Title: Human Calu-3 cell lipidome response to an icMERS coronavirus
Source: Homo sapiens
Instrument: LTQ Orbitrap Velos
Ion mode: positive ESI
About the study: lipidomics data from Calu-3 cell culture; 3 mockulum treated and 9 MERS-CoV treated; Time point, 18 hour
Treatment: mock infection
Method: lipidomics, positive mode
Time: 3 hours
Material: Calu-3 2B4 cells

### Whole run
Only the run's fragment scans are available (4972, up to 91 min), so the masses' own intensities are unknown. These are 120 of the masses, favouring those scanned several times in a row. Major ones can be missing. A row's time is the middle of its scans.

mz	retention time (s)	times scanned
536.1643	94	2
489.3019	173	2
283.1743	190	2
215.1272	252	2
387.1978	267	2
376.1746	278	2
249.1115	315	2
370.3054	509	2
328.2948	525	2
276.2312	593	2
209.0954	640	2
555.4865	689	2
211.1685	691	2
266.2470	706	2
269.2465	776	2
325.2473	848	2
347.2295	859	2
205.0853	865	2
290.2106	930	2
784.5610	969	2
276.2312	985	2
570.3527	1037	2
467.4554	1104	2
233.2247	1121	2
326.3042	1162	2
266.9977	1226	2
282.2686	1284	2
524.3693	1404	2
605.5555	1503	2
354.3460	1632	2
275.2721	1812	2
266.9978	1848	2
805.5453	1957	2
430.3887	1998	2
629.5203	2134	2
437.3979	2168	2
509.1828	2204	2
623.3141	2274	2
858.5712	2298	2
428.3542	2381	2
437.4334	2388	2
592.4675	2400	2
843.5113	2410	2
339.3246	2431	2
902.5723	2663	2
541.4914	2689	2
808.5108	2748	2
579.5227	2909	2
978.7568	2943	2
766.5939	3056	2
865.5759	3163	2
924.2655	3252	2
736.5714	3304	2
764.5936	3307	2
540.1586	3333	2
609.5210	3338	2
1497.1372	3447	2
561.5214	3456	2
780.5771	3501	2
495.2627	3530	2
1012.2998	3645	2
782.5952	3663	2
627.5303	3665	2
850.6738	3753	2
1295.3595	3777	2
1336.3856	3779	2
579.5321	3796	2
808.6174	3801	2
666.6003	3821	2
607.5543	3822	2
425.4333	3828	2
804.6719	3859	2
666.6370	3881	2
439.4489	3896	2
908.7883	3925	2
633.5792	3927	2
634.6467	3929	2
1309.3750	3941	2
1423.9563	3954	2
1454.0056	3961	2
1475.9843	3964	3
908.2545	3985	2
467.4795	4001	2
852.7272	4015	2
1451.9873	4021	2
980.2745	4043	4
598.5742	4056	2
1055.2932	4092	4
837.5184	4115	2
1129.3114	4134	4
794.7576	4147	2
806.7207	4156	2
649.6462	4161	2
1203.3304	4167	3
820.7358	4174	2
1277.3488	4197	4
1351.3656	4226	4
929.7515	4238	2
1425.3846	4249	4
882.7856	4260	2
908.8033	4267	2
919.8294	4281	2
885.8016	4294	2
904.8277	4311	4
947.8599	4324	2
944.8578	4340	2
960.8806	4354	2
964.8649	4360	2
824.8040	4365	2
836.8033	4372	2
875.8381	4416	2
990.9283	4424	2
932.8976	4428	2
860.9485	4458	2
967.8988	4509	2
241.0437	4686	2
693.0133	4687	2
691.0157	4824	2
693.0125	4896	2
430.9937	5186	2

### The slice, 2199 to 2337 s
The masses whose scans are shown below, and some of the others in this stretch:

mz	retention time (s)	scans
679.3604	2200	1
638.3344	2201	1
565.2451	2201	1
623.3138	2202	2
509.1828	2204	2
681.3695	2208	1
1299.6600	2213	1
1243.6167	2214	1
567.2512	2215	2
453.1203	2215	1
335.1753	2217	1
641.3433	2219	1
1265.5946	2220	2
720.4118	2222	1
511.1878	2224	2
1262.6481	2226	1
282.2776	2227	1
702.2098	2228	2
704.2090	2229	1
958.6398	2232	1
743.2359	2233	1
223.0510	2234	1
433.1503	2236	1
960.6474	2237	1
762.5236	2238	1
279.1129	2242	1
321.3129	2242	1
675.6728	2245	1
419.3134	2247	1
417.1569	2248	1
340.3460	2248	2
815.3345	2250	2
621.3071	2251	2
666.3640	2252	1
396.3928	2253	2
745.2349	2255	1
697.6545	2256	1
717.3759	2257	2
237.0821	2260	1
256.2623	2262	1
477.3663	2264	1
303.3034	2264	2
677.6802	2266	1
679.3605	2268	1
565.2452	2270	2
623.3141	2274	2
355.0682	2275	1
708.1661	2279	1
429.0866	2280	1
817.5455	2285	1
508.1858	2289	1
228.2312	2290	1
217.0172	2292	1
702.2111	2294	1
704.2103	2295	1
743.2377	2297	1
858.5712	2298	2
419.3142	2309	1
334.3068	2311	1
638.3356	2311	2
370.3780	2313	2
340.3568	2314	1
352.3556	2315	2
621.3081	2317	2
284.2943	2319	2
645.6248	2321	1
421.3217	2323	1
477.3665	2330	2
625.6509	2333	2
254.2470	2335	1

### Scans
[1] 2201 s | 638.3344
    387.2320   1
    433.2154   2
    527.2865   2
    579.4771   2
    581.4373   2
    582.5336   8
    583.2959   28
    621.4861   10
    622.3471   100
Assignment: Best ion formula, uncertain: C33H54NO7P2+. Another ion of the same compound would help confirm this.

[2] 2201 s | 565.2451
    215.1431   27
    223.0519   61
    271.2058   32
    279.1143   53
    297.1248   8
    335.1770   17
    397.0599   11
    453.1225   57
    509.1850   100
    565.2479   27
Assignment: Best ion formula, uncertain: C29H43O7P2+.
Annotated peaks:
- 565.2479: C29H43O7P2+ precursor
- 509.1850: C25H35O7P2+ (C4H8 lost)
- 453.1225: C21H27O7P2+ (C8H16 lost)
- 397.0599: C17H19O7P2+ (C12H24 lost)
- 335.1770: C19H28O3P+
- 297.1248: C15H22O4P+
- 279.1143: C15H20O3P+
- 271.2058: C19H27O+
- 223.0519: C11H12O3P+
- 215.1431: C15H19O+

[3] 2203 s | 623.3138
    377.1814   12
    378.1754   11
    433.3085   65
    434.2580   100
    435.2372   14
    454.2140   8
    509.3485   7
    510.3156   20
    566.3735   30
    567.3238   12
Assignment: Best ion formula, uncertain: C33H51O7P2+. What was isolated is the M+2 isotope of that ion.

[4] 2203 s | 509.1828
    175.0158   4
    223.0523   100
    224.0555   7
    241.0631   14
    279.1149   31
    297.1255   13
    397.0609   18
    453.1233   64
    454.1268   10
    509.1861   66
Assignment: Reads as metal adduct ion.

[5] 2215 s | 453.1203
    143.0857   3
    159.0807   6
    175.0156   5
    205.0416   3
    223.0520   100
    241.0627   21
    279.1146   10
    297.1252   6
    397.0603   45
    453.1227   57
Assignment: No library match. Candidate ion formulas, none certain: C21H27O7P2+, score 0.33. Precursor loses C4H8 to 397.0603.

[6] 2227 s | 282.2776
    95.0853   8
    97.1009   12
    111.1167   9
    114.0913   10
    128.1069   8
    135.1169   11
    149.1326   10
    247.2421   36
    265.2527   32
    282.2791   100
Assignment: A weak lead: FA 18:1 amide, C18H35NO, [M+H]+.
Annotated peaks:
- 282.2791: C18H36NO+ precursor
- 265.2527: C18H33O+ (NH3 lost)
- 247.2421: C18H31+ (H2O + NH3 lost)
- 149.1326: C11H17+
- 135.1169: C10H15+
- 128.1069: C7H14NO+ (C11H22 lost)
- 114.0913: C6H12NO+ (C12H24 lost)
- 111.1167: C8H15+ (C10H21NO lost)
- 97.1009: C7H13+ (C11H23NO lost)
- 95.0853: C7H11+ (C11H25NO lost)

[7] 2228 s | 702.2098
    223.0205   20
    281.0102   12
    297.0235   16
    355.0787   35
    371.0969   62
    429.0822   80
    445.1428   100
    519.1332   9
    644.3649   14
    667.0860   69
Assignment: Reads as siloxane background ion. This scan alone may not settle the call.

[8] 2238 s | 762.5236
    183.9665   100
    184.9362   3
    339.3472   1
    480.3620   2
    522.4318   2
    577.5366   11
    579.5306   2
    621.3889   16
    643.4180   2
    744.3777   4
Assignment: Best ion formula, uncertain: C40H77NO10P+. This scan alone may not settle the call. Much of the strong signal is not assigned to this ion.

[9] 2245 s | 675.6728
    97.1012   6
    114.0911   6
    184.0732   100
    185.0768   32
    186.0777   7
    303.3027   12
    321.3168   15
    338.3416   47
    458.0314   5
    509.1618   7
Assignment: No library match. Formula: undetermined. Fragments with one fitting formula: 114.0911 C6H12NO+, 97.1012 C7H13+.

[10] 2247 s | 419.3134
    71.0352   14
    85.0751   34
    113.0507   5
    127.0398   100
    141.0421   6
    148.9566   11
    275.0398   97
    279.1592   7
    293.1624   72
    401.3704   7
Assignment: Best ion formula, uncertain: C26H43O4+. Much of the strong signal is not assigned to this ion.

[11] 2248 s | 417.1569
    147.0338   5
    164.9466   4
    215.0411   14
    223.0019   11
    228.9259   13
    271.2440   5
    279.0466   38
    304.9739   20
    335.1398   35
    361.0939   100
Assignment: Best ion formula, uncertain: C19H31O6P2+. This scan alone may not settle the call.

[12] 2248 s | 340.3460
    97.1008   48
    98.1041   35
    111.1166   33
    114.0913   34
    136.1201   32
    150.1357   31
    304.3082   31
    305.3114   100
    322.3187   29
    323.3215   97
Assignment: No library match. Formula: undetermined. Precursor loses NH3 to 323.3215, H2O + NH3 to 305.3114. Fragments with one fitting formula: 114.0913 C6H12NO+, 111.1166 C8H15+, 97.1008 C7H13+.

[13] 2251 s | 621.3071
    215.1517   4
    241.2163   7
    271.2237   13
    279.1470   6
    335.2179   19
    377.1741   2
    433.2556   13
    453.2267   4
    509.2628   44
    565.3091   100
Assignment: Ion formula C33H51O7P2+; adduct and structure open. This scan alone may not settle the call. Much of the strong signal is not assigned to this ion.

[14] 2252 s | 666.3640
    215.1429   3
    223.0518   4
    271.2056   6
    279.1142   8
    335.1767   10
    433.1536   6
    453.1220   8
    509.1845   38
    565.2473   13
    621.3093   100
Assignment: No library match. Candidate ion formulas, none certain: C29H57NNaO14+, score 0.23. Precursor loses C2H7N to 621.3093.

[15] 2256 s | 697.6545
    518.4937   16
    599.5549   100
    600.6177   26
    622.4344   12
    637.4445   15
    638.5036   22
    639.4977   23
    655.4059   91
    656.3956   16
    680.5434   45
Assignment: Ion formula C44H86N2NaO2+; adduct and structure open. Another ion of the same compound would help confirm this. Much of the strong signal is not assigned to this ion.

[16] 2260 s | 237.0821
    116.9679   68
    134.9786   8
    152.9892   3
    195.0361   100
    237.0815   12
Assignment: Reads as inorganic or metal-containing ion.

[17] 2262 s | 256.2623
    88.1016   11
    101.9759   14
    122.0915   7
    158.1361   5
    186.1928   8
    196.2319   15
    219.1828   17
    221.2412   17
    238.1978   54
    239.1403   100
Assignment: Best ion formula, uncertain: C16H34NO+. This scan alone may not settle the call. Much of the strong signal is not assigned to this ion.

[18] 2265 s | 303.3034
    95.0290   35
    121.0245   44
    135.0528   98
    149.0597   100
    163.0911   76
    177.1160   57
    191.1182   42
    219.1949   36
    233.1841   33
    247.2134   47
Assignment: Ion formula C22H39+; adduct and structure open. This scan alone may not settle the call. Much of the strong signal is not assigned to this ion.

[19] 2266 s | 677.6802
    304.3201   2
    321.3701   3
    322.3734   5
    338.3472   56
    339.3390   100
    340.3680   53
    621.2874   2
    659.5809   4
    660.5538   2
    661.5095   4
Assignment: Best ion formula, uncertain: C44H87N2O2+. What was isolated is the M+2 isotope of that ion.

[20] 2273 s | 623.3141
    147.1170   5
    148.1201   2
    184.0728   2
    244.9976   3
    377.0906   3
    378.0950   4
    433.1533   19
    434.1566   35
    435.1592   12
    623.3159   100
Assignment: Best ion formula, uncertain: C33H51O7P2+. What was isolated is the M+2 isotope of that ion.

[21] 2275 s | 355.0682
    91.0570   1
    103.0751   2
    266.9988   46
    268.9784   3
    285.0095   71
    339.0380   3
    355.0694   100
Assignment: Reads as siloxane background ion.

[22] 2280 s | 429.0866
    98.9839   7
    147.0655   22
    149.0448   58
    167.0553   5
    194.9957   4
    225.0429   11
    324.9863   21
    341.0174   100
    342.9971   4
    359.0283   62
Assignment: Reads as siloxane background ion.

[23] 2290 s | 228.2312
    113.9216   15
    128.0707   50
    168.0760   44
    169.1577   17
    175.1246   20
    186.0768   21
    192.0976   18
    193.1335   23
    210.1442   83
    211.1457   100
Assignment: Best ion formula, uncertain: C14H30NO+. Much of the strong signal is not assigned to this ion.

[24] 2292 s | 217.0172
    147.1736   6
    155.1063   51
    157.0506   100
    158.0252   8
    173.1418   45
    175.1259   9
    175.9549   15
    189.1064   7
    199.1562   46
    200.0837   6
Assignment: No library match. Formula: undetermined. Fragments with one fitting formula: 157.0506 C8H5N4+.

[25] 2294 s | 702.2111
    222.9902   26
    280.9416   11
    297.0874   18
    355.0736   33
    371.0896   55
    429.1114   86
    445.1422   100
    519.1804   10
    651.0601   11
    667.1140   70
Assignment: Reads as siloxane background ion. This scan alone may not settle the call.

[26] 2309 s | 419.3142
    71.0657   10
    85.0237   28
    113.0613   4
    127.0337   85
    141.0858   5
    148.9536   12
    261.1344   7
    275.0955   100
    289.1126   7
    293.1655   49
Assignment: Best ion formula, uncertain: C26H43O4+. This scan alone may not settle the call. Much of the strong signal is not assigned to this ion.

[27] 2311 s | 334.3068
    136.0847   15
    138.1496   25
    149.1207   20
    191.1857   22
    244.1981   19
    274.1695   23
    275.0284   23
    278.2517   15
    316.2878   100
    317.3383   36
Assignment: Best ion formula, uncertain: C20H41NNaO+. Another ion of the same compound would help confirm this.

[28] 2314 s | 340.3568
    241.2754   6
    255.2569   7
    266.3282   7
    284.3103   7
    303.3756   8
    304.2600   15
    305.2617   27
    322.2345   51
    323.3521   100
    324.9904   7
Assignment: Best ion formula, uncertain: C22H46NO+. This scan alone may not settle the call.

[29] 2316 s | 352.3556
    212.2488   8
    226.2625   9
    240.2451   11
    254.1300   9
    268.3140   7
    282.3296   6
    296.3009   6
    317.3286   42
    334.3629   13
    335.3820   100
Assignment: Ion formula C23H46NO+; adduct and structure open. This scan alone may not settle the call. Much of the strong signal is not assigned to this ion.

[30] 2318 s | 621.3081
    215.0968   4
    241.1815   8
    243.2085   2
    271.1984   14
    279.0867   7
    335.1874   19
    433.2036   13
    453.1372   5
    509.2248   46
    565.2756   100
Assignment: Ion formula C33H51O7P2+; adduct and structure open. This scan alone may not settle the call. Much of the strong signal is not assigned to this ion.

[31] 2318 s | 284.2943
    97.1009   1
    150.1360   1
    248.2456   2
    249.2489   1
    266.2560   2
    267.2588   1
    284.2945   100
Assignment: Best ion formula, uncertain: C18H38NO+.

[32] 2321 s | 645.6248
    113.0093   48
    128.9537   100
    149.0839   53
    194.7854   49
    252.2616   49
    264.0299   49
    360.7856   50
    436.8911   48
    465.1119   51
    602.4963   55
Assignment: Reads as inorganic or metal-containing ion.

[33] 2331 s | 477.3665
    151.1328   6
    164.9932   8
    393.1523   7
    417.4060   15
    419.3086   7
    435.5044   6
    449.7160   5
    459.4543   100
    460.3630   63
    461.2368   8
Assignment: Best ion formula, uncertain: C28H49N2O4+. This scan alone may not settle the call.

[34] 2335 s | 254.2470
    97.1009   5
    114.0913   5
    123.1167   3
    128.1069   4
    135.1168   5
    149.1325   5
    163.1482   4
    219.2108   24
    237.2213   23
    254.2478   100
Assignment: A weak lead: FA 16:1 amide, C16H31NO, [M+H]+.
Annotated peaks:
- 254.2478: C16H32NO+ precursor
- 237.2213: C16H29O+ (NH3 lost)
- 219.2108: C16H27+ (H2O + NH3 lost)
- 135.1168: C10H15+
- 128.1069: C7H14NO+ (C9H18 lost)
- 123.1167: C9H15+ (C7H17NO lost)
- 114.0913: C6H12NO+ (C10H20 lost)
- 97.1009: C7H13+ (C9H19NO lost)

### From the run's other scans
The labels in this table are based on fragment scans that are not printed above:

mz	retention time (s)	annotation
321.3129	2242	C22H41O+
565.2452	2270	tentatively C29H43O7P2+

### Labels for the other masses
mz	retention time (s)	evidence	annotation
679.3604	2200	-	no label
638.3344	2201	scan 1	tentatively C33H54NO7P2+
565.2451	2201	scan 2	tentatively C29H43O7P2+
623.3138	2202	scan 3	perhaps an isotope peak of C33H51O7P2+
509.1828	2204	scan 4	probably a metal adduct ion
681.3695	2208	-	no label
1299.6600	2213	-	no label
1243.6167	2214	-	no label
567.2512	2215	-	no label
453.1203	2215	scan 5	no label
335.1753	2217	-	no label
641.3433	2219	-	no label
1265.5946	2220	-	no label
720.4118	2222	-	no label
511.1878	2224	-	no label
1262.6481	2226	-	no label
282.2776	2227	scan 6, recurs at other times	tentatively FA 18:1 amide, C18H35NO [M+H]+, usually a lab contaminant (perhaps background, or a peak's tail)
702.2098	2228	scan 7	probably a siloxane background ion
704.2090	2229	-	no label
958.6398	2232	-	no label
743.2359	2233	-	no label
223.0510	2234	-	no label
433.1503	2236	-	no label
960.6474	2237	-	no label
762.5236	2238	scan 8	tentatively C40H77NO10P+ (the spectrum may be mixed)
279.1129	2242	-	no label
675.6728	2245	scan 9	no label
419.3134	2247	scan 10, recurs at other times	tentatively C26H43O4+ (the spectrum may be mixed) (perhaps background, or a peak's tail)
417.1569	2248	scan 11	tentatively C19H31O6P2+
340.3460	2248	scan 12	no label
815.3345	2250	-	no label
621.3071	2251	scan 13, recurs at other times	probably C33H51O7P2+ (the spectrum may be mixed) (perhaps background, or a peak's tail)
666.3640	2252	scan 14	no label
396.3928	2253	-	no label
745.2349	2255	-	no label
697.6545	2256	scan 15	probably C44H86N2NaO2+ (the spectrum may be mixed)
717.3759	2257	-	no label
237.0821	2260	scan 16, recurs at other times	probably an inorganic or metal-containing ion (perhaps background, or a peak's tail)
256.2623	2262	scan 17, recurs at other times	tentatively C16H34NO+ (the spectrum may be mixed) (perhaps background, or a peak's tail)
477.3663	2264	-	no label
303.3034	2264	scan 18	probably C22H39+ (the spectrum may be mixed)
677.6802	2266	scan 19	perhaps an isotope peak of C44H87N2O2+
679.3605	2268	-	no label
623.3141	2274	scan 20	perhaps an isotope peak of C33H51O7P2+
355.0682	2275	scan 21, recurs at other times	probably a siloxane background ion (perhaps background, or a peak's tail)
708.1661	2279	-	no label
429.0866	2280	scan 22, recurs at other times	probably a siloxane background ion (perhaps background, or a peak's tail)
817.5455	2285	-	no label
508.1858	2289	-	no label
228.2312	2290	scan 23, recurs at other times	tentatively C14H30NO+ (the spectrum may be mixed) (perhaps background, or a peak's tail)
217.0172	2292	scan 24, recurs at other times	no label (perhaps background, or a peak's tail)
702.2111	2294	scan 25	probably a siloxane background ion
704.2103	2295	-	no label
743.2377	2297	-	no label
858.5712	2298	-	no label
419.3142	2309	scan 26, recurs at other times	tentatively C26H43O4+ (the spectrum may be mixed) (perhaps background, or a peak's tail)
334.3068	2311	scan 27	tentatively C20H41NNaO+
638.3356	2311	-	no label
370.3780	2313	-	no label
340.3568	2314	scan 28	tentatively C22H46NO+
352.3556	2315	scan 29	probably C23H46NO+ (the spectrum may be mixed)
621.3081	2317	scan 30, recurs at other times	probably C33H51O7P2+ (the spectrum may be mixed) (perhaps background, or a peak's tail)
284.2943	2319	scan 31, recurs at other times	tentatively C18H38NO+ (perhaps background, or a peak's tail)
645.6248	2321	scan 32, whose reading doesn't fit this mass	no label
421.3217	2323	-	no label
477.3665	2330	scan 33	tentatively C28H49N2O4+
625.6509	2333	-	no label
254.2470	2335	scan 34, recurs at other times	tentatively FA 16:1 amide, C16H31NO [M+H]+ (perhaps background, or a peak's tail)